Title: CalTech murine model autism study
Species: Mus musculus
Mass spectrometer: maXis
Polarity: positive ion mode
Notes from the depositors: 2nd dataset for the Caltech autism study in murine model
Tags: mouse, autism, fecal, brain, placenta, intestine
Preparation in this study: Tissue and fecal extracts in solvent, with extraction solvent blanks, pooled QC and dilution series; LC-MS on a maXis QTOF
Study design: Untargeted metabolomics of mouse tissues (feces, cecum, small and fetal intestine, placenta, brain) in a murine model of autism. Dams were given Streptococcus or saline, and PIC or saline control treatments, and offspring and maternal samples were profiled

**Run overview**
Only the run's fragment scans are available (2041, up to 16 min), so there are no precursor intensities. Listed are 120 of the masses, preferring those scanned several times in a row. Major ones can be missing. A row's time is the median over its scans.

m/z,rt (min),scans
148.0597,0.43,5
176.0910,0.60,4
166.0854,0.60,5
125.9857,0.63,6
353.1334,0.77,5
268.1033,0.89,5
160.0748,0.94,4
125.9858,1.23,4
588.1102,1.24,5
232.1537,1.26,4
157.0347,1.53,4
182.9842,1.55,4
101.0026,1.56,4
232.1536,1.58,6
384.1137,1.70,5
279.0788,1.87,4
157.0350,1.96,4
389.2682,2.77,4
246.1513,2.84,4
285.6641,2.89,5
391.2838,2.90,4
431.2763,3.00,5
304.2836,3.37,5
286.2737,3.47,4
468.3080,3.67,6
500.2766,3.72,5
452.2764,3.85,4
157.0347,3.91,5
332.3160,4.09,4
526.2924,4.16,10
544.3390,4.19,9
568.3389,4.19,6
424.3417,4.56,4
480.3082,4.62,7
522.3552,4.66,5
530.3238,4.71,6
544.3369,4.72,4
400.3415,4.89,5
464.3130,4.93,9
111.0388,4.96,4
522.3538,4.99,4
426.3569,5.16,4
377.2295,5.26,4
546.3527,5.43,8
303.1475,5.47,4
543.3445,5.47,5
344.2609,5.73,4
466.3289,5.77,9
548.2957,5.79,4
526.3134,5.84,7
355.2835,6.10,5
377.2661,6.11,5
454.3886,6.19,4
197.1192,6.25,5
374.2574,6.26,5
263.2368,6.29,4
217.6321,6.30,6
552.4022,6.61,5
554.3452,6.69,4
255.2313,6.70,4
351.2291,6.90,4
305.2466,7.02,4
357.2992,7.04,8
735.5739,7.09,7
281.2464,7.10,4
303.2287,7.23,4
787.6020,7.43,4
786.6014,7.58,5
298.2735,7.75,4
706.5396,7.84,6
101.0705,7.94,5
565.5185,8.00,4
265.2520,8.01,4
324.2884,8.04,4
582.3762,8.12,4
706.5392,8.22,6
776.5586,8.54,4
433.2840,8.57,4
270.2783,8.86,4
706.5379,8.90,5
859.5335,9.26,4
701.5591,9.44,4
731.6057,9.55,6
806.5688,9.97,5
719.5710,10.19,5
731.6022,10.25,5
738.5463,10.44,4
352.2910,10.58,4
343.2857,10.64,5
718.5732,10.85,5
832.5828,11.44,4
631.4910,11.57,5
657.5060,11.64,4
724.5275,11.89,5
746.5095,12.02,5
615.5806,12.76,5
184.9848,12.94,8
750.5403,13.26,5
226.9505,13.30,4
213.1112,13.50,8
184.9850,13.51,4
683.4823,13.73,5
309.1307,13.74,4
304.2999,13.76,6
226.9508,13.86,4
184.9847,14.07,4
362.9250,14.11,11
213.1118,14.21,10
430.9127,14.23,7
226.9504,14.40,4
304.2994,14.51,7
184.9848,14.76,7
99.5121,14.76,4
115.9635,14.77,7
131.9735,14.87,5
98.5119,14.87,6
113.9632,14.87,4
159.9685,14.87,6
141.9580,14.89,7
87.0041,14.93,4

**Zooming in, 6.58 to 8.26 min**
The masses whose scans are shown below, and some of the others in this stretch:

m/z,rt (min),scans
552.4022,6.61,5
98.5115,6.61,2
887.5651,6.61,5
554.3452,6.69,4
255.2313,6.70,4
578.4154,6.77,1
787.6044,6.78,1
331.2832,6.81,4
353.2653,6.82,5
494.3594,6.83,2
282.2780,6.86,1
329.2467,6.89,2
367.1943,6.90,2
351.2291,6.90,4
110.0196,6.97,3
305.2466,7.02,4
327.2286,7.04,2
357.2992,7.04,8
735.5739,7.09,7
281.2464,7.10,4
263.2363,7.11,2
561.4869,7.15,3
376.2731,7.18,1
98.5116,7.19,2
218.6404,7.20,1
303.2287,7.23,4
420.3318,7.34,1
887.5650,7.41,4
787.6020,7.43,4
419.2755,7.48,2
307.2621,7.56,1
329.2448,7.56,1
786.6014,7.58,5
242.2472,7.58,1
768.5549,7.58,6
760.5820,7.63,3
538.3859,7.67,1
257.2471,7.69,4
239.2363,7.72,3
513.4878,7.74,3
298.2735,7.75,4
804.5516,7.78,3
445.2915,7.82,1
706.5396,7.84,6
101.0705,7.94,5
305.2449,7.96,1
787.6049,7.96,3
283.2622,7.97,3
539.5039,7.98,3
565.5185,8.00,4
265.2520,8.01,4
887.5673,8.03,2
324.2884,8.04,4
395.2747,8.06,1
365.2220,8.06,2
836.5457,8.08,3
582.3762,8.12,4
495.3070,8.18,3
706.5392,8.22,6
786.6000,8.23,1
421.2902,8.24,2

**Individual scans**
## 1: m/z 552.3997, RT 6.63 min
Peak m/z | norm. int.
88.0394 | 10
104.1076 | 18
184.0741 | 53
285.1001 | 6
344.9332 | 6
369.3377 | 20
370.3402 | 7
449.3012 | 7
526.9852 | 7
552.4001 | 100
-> lysophosphatidylcholine; LPC 20:0; C28H58NO7P; [M+H]+.
Fragment ions:
- m/z 552.4001 C28H59NO7P+ precursor
- m/z 449.3012 C23H46O6P+
- m/z 104.1076 C5H14NO+
- m/z 88.0394 C3H6NO2+

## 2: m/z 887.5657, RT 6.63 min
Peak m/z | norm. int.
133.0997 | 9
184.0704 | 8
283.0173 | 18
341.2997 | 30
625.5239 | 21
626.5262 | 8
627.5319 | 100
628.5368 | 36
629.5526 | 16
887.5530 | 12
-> Likely the lipid PI 38:4 (C47H83O13P, [M+H]+). (p = 0.75).
Fragment ions:
- m/z 887.5530 C47H84O13P+ precursor
- m/z 629.5526 C41H73O4+
- m/z 627.5319 C41H71O4+
- m/z 625.5239 C38H74O4P+
- m/z 133.0997 C10H13+

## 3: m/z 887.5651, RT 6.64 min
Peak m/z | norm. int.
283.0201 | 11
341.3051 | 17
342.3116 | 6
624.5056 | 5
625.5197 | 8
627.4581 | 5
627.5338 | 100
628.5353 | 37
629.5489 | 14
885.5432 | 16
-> Likely the lipid PI 38:4 (C47H83O13P, [M+H]+). (p = 0.75).
Fragment ions:
- m/z 629.5489 C41H73O4+
- m/z 627.5338 C41H71O4+
- m/z 341.3051 C21H41O3+

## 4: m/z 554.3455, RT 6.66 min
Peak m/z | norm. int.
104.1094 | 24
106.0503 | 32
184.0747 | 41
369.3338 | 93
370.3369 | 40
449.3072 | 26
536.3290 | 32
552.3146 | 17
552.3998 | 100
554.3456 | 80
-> The ion is C26H53NO9P+. (p = 1.00).
Fragment ions:
- m/z 554.3456 C26H53NO9P+ precursor
- m/z 536.3290 C26H51NO8P+ loss of H2O
- m/z 369.3338 C23H45O3+
- m/z 184.0747 C12H10NO+
- m/z 106.0503 C3H8NO3+

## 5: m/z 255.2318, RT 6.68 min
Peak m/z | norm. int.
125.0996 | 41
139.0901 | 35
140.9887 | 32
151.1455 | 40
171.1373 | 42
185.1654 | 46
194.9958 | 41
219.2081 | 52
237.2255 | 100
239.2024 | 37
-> Ion formula probably C16H31O2+. Much of the strong signal is not assigned to this ion.

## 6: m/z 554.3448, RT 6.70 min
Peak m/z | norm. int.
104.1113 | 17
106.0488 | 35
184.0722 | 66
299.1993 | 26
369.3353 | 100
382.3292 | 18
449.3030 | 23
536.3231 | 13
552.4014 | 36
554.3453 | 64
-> Likely the lipid LPS 20:0 (C26H52NO9P, [M+H]+). (p = 0.84).
Fragment ions:
- m/z 554.3453 C26H53NO9P+ precursor
- m/z 449.3030 C23H46O6P+
- m/z 382.3292 C23H44NO3+
- m/z 369.3353 C23H45O3+
- m/z 184.0722 C5H15NO4P+
- m/z 106.0488 C3H8NO3+

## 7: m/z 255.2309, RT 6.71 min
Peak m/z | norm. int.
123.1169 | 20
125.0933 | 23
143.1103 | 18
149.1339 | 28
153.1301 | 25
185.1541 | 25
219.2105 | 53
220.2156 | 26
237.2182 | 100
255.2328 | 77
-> The ion is C16H31O2+. (p = 1.00).
Fragment ions:
- m/z 255.2328 C16H31O2+ precursor
- m/z 237.2182 C16H29O+ loss of H2O
- m/z 219.2105 C16H27+ loss of 2 H2O
- m/z 185.1541 C11H21O2+ loss of C5H10
- m/z 123.1169 C9H15+

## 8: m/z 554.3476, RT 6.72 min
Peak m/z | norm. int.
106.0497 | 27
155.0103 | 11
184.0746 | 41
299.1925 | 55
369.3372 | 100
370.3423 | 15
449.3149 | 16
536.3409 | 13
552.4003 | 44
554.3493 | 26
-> A weak lead: LPS 20:0, C26H52NO9P, [M+H]+. This scan alone may not settle the call. (p = 0.67).
Fragment ions:
- m/z 554.3493 C26H53NO9P+ precursor
- m/z 369.3372 C23H45O3+
- m/z 184.0746 C12H10NO+
- m/z 155.0103 C3H8O5P+
- m/z 106.0497 C3H8NO3+

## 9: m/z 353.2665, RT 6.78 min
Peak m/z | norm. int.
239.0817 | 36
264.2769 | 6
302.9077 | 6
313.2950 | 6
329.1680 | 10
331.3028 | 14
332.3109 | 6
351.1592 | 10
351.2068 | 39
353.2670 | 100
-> Ion formula probably C21H37O4+. This scan alone may not settle the call.

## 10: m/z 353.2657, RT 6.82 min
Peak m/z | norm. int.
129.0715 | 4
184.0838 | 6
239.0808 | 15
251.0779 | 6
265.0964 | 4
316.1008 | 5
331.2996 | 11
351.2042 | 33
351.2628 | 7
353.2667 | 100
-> Ion formula probably C21H37O4+. This scan alone may not settle the call.

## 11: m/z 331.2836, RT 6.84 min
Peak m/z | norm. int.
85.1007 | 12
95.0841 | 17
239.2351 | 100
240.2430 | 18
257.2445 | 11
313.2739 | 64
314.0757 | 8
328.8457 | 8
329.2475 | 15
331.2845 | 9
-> Likely formula C19H38O4 ([M+H]+, ion C19H39O4+). (p = 0.85).
Fragment ions:
- m/z 331.2845 C19H39O4+ precursor
- m/z 313.2739 C19H37O3+ loss of H2O
- m/z 257.2445 C16H33O2+ loss of C3H6O2
- m/z 239.2351 C16H31O+ loss of C3H8O3
- m/z 95.0841 C7H11+
- m/z 85.1007 C6H13+

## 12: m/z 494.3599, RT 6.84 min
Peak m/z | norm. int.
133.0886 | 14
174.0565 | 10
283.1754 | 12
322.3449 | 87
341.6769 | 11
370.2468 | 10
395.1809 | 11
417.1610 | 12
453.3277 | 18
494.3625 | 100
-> Ion formula probably C25H53NO6P+. This scan alone may not settle the call. (p = 0.75).
Fragment ions:
- m/z 494.3625 C25H53NO6P+ precursor
- m/z 322.3449 C22H44N+

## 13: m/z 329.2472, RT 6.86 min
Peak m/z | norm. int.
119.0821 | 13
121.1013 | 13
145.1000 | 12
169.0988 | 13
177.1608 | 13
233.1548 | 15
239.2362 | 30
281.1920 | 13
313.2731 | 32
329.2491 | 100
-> Ion formula probably C22H33O2+.

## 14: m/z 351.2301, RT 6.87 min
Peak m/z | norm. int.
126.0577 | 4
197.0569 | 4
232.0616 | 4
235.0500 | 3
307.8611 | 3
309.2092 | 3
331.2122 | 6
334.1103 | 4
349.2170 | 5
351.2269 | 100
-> The ion is C22H32NaO2+. This ion alone may not settle the call.

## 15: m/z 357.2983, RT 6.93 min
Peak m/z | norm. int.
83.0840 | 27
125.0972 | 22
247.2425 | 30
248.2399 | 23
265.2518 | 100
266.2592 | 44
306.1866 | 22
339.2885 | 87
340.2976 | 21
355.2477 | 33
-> The ion is C21H41O4+. (p = 1.00).
Fragment ions:
- m/z 339.2885 C21H39O3+ loss of H2O
- m/z 265.2518 C18H33O+ loss of C3H8O3
- m/z 247.2425 C18H31+
- m/z 83.0840 C6H11+

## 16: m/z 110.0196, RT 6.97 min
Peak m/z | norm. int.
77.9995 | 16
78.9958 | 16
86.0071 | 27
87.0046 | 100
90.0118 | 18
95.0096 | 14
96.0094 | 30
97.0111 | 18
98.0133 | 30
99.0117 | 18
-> Reads as inorganic or metal-containing ion. (p = 0.81)

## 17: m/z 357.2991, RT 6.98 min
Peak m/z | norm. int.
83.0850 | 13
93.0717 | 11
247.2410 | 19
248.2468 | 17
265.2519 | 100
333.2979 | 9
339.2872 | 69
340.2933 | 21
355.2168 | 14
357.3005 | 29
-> Likely formula C21H40O4 ([M+H]+, ion C21H41O4+). (p = 0.94).
Fragment ions:
- m/z 357.3005 C21H41O4+ precursor
- m/z 339.2872 C21H39O3+ loss of H2O
- m/z 265.2519 C18H33O+ loss of C3H8O3
- m/z 247.2410 C18H31+
- m/z 83.0850 C6H11+

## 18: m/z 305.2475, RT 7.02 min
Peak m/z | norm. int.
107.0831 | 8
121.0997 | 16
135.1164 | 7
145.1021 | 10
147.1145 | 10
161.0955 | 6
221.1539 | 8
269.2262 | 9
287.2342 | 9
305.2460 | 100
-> The ion is C20H33O2+.

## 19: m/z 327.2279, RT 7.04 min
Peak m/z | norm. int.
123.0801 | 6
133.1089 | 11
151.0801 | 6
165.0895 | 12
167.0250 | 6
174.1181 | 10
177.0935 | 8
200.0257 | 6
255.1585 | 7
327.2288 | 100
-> Ion formula probably C20H32NaO2+. This scan alone may not settle the call.

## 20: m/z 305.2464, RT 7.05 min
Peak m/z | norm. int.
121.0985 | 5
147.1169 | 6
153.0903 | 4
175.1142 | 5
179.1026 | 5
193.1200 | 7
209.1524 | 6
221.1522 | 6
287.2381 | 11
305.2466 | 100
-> The ion is C20H33O2+.

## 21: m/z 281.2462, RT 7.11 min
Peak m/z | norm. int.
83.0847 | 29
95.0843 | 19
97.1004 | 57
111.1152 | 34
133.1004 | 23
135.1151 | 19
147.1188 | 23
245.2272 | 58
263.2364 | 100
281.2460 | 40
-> The ion is C18H33O2+. (p = 1.00).
Fragment ions:
- m/z 281.2460 C18H33O2+ precursor
- m/z 263.2364 C18H31O+ loss of H2O
- m/z 245.2272 C18H29+ loss of 2 H2O
- m/z 135.1151 C10H15+
- m/z 133.1004 C10H13+
- m/z 111.1152 C8H15+
- m/z 97.1004 C7H13+
- m/z 95.0843 C7H11+
- m/z 83.0847 C6H11+

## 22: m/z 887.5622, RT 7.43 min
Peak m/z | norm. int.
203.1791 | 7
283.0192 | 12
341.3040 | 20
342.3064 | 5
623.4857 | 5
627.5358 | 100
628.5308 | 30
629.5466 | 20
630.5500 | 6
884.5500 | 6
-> Likely formula C47H83O13P ([M+H]+, ion C47H84O13P+). (p = 0.94). Likely class: Glycerophospholipids.
Fragment ions:
- m/z 629.5466 C41H73O4+
- m/z 627.5358 C41H71O4+
- m/z 623.4857 C37H67O7+
- m/z 341.3040 C21H41O3+
- m/z 283.0192 C8H12O9P+
- m/z 203.1791 C15H23+

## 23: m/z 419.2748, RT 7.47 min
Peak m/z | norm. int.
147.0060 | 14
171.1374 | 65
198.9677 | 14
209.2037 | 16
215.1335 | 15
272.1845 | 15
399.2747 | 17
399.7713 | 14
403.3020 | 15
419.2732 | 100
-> The ion is C23H40NaO5+. This ion alone may not settle the call.

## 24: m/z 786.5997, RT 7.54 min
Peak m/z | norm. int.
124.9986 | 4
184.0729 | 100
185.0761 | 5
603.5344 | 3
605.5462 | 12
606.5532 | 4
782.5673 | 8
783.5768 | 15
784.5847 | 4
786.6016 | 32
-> Level 3: PC 36:2 | C44H84NO8P | [M+H]+. Only the total of carbons and double bonds is known.
Fragment ions:
- m/z 786.6016 C44H85NO8P+ precursor
- m/z 605.5462 C39H73O4+
- m/z 184.0729 C5H15NO4P+

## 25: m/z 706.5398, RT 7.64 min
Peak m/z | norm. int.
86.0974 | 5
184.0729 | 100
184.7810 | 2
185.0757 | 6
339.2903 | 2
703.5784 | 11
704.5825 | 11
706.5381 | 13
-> Lipid: PC 30:0 (C38H76NO8P, [M+H]+).
Fragment ions:
- m/z 706.5381 C38H77NO8P+ precursor
- m/z 184.0729 C5H15NO4P+
- m/z 86.0974 C5H12N+

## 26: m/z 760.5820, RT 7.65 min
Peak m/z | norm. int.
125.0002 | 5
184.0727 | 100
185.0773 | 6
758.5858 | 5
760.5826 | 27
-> PC 34:1, C42H82NO8P, [M+H]+; phosphatidylcholine by its class-specific fragments.
Fragment ions:
- m/z 760.5826 C42H83NO8P+ precursor
- m/z 184.0727 C5H15NO4P+
- m/z 125.0002 C2H6O4P+

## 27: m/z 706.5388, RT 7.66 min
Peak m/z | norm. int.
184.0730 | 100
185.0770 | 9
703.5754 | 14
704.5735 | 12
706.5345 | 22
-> Fragments are those of a phosphatidylcholine. Mass fits PC 30:0, C38H76NO8P, as [M+H]+. Only the total of carbons and double bonds is known.
Fragment ions:
- m/z 706.5345 C38H77NO8P+ precursor
- m/z 184.0730 C5H15NO4P+

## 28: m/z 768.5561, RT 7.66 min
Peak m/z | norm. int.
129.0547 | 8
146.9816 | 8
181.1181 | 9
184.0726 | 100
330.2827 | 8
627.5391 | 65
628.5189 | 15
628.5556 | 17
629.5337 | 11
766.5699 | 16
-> The ion is C43H79NO8P+. (p = 0.91). Likely class: Glycerophospholipids.
Fragment ions:
- m/z 184.0726 C5H15NO4P+
- m/z 129.0547 C6H9O3+

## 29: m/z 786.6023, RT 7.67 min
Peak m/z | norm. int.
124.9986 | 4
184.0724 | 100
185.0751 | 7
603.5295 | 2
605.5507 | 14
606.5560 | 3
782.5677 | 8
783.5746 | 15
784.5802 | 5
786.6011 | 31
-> Level 3: PC 36:2 | C44H84NO8P | [M+H]+. Only the total of carbons and double bonds is known.
Fragment ions:
- m/z 786.6011 C44H85NO8P+ precursor
- m/z 605.5507 C39H73O4+
- m/z 184.0724 C5H15NO4P+

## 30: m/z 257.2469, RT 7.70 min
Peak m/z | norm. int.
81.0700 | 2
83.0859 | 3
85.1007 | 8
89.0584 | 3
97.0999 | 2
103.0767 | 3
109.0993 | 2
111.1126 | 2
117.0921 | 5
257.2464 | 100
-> The ion is C16H33O2+. May be an in-source fragment. (p = 1.00).
Fragment ions:
- m/z 257.2464 C16H33O2+ precursor
- m/z 117.0921 C6H13O2+
- m/z 109.0993 C8H13+
- m/z 97.0999 C7H13+
- m/z 85.1007 C6H13+
- m/z 83.0859 C6H11+
- m/z 81.0700 C6H9+

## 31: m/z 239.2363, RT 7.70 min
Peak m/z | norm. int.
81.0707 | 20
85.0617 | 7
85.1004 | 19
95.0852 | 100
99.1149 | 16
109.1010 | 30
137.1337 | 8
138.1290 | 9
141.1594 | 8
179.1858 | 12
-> The ion is C16H31O+. (p = 1.00). Likely class: Fatty Acyls. May be an in-source fragment.
Fragment ions:
- m/z 109.1010 C8H13+
- m/z 95.0852 C7H11+
- m/z 85.1004 C6H13+
- m/z 81.0707 C6H9+

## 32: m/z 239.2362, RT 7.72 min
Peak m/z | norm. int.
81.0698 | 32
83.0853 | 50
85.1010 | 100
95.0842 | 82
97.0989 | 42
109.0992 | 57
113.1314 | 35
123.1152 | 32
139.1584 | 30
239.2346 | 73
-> The ion is C16H31O+. May be an in-source fragment. (p = 1.00).
Fragment ions:
- m/z 239.2346 C16H31O+ precursor
- m/z 123.1152 C9H15+
- m/z 113.1314 C8H17+
- m/z 95.0842 C7H11+
- m/z 85.1010 C6H13+
- m/z 83.0853 C6H11+
- m/z 81.0698 C6H9+

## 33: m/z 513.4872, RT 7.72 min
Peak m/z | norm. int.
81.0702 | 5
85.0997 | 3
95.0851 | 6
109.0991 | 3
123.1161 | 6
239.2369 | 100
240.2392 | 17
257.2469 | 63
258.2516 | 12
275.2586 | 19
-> The ion is C32H65O4+. (p = 1.00). Likely class: Fatty Acyls.
Fragment ions:
- m/z 275.2586 C16H35O3+
- m/z 257.2469 C16H33O2+
- m/z 239.2369 C16H31O+
- m/z 123.1161 C9H15+
- m/z 95.0851 C7H11+
- m/z 81.0702 C6H9+

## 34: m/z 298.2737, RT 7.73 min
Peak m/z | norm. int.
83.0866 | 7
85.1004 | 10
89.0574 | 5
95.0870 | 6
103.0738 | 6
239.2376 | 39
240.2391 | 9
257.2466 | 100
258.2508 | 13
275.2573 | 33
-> The ion is C18H36NO2+. (p = 0.95).
Fragment ions:
- m/z 257.2466 C16H33O2+ loss of C2H3N
- m/z 239.2376 C16H31O+ loss of C2H5NO
- m/z 103.0738 C5H11O2+
- m/z 85.1004 C6H13+
- m/z 83.0866 C6H11+

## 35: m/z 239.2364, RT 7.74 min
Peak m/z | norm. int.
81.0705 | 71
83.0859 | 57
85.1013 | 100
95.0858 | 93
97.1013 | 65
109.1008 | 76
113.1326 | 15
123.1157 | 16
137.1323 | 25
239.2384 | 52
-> The ion is C16H31O+. (p = 1.00). Likely class: Fatty Acyls. May be an in-source fragment.
Fragment ions:
- m/z 239.2384 C16H31O+ precursor
- m/z 137.1323 C10H17+
- m/z 123.1157 C9H15+
- m/z 113.1326 C8H17+
- m/z 109.1008 C8H13+
- m/z 97.1013 C7H13+
- m/z 95.0858 C7H11+
- m/z 85.1013 C6H13+
- m/z 83.0859 C6H11+
- m/z 81.0705 C6H9+

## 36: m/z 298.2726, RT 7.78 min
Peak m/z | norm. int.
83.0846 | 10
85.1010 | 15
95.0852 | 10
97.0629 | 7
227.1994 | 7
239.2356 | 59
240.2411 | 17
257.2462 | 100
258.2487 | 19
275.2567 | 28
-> The ion is C18H36NO2+. (p = 0.95).
Fragment ions:
- m/z 257.2462 C16H33O2+ loss of C2H3N
- m/z 239.2356 C16H31O+ loss of C2H5NO
- m/z 227.1994 C14H27O2+ loss of C4H9N
- m/z 95.0852 C7H11+
- m/z 85.1010 C6H13+
- m/z 83.0846 C6H11+

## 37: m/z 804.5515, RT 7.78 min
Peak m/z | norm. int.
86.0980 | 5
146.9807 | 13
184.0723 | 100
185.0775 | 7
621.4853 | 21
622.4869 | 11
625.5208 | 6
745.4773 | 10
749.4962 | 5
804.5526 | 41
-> The ion is C44H80NNaO8P+. (p = 0.98). Likely class: Glycerophospholipids.
Fragment ions:
- m/z 804.5526 C44H80NNaO8P+ precursor
- m/z 745.4773 C41H71NaO8P+ loss of C3H9N
- m/z 625.5208 C41H69O4+
- m/z 622.4869 C35H70NNaO4P+
- m/z 146.9807 C2H5NaO4P+

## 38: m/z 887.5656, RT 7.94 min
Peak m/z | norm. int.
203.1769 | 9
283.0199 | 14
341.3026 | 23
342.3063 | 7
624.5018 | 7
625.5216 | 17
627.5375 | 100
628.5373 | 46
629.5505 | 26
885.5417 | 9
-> Likely formula C47H83O13P ([M+H]+, ion C47H84O13P+). (p = 0.93).
Fragment ions:
- m/z 629.5505 C41H73O4+
- m/z 627.5375 C41H71O4+
- m/z 625.5216 C41H69O4+
- m/z 341.3026 C21H41O3+
- m/z 283.0199 C8H12O9P+
- m/z 203.1769 C15H23+

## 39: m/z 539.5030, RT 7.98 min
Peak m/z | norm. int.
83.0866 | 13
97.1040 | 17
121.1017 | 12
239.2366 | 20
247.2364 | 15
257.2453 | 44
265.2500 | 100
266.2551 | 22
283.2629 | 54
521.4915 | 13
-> The ion is C34H67O4+. (p = 1.00).
Fragment ions:
- m/z 521.4915 C34H65O3+ loss of H2O
- m/z 283.2629 C18H35O2+
- m/z 265.2500 C18H33O+
- m/z 257.2453 C16H33O2+
- m/z 239.2366 C16H31O+
- m/z 121.1017 C9H13+
- m/z 83.0866 C6H11+

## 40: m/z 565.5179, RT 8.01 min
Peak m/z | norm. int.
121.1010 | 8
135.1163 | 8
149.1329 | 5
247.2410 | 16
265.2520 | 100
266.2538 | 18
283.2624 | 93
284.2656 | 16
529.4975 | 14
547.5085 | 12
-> The ion is C36H69O4+. (p = 1.00).
Fragment ions:
- m/z 547.5085 C36H67O3+ loss of H2O
- m/z 529.4975 C36H65O2+ loss of 2 H2O
- m/z 283.2624 C18H35O2+
- m/z 265.2520 C18H33O+
- m/z 247.2410 C18H31+
- m/z 149.1329 C11H17+
- m/z 135.1163 C10H15+
- m/z 121.1010 C9H13+

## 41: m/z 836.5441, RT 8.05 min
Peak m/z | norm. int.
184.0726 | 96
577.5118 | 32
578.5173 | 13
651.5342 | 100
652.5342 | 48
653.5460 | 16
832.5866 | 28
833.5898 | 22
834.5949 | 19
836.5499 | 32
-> Likely formula C46H78NO10P ([M+H]+, ion C46H79NO10P+). (p = 0.94).
Fragment ions:
- m/z 836.5499 C46H79NO10P+ precursor
- m/z 653.5460 C43H73O4+
- m/z 184.0726 C5H15NO4P+

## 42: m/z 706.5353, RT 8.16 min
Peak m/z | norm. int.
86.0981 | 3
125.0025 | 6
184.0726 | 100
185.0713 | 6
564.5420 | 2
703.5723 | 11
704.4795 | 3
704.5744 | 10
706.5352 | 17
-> phosphatidylcholine; PC 30:0; C38H76NO8P; [M+H]+. Only the total of carbons and double bonds is known.
Fragment ions:
- m/z 706.5352 C38H77NO8P+ precursor
- m/z 184.0726 C5H15NO4P+

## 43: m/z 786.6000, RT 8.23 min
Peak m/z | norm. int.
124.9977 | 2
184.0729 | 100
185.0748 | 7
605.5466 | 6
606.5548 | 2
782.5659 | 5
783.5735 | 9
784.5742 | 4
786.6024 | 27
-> Fragments are those of a phosphatidylcholine. Mass fits PC 36:2, C44H84NO8P, as [M+H]+.
Fragment ions:
- m/z 786.6024 C44H85NO8P+ precursor
- m/z 605.5466 C39H73O4+
- m/z 184.0729 C5H15NO4P+

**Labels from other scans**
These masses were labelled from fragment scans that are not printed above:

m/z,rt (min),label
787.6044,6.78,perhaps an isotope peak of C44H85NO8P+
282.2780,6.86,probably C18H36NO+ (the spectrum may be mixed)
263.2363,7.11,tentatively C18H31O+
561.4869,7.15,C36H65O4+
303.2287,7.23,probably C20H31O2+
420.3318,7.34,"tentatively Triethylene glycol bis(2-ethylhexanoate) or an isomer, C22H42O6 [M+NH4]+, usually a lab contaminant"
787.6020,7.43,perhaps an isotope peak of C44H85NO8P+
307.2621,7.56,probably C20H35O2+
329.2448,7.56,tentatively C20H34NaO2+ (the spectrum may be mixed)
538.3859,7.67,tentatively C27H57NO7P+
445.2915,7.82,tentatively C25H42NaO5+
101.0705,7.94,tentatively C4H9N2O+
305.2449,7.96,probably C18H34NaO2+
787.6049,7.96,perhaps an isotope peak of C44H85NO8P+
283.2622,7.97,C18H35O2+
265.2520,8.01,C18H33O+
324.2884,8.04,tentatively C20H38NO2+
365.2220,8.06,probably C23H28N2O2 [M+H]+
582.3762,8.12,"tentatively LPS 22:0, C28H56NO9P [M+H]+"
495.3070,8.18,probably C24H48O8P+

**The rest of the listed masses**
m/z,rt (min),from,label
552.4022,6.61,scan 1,"LPC 20:0, C28H58NO7P [M+H]+"
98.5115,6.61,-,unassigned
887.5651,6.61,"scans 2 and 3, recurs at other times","likely PI 38:4, C47H83O13P [M+H]+ (perhaps background, or a peak's tail)"
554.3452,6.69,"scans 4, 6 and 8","likely LPS 20:0, C26H52NO9P [M+H]+"
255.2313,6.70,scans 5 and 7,tentatively C16H31O2+ (the spectrum may be mixed)
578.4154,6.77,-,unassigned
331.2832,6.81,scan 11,probably C19H38O4 [M+H]+
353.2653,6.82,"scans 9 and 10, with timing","tentatively C21H37O4+, though it may just be [M+Na]+ of the molecule that gives 331.2832 (C19H38O4)"
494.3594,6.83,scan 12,tentatively C25H53NO6P+
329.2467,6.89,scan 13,tentatively C22H33O2+
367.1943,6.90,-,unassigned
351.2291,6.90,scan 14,probably C22H32NaO2+
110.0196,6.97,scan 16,probably an inorganic or metal-containing ion
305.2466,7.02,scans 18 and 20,probably C20H33O2+
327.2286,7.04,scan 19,tentatively C20H32NaO2+
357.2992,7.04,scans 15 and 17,probably C21H40O4 [M+H]+
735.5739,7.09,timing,probably [2M+Na]+ of the molecule that gives 357.2992 (C21H40O4)
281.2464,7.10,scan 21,C18H33O2+
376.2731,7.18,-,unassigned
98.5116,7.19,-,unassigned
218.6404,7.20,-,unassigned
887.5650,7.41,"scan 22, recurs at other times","probably C47H83O13P [M+H]+ (perhaps background, or a peak's tail)"
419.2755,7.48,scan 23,probably C23H40NaO5+
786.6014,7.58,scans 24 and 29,"PC 36:2, C44H84NO8P [M+H]+"
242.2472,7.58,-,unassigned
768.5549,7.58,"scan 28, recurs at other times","C43H79NO8P+ (perhaps background, or a peak's tail)"
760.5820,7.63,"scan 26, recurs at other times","PC 34:1, C42H82NO8P [M+H]+ (perhaps background, or a peak's tail)"
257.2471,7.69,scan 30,C16H33O2+
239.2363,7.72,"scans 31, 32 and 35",C16H31O+
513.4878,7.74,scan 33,C32H65O4+
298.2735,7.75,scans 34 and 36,C18H36NO2+
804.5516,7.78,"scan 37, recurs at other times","C44H80NNaO8P+ (perhaps background, or a peak's tail)"
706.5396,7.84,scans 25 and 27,"PC 30:0, C38H76NO8P [M+H]+"
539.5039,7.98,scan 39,C34H67O4+
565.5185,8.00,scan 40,C36H69O4+
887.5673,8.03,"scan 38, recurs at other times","probably C47H83O13P [M+H]+ (perhaps background, or a peak's tail)"
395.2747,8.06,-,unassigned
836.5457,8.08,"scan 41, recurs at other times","probably C46H78NO10P [M+H]+ (perhaps background, or a peak's tail)"
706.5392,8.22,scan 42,"PC 30:0, C38H76NO8P [M+H]+"
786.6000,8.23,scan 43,"PC 36:2, C44H84NO8P [M+H]+"
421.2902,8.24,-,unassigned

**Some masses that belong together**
- At 7.04 min, 2 masses probably come from one molecule, C21H40O4: 357.2992 [M+H]+ and 735.5739 [2M+Na]+.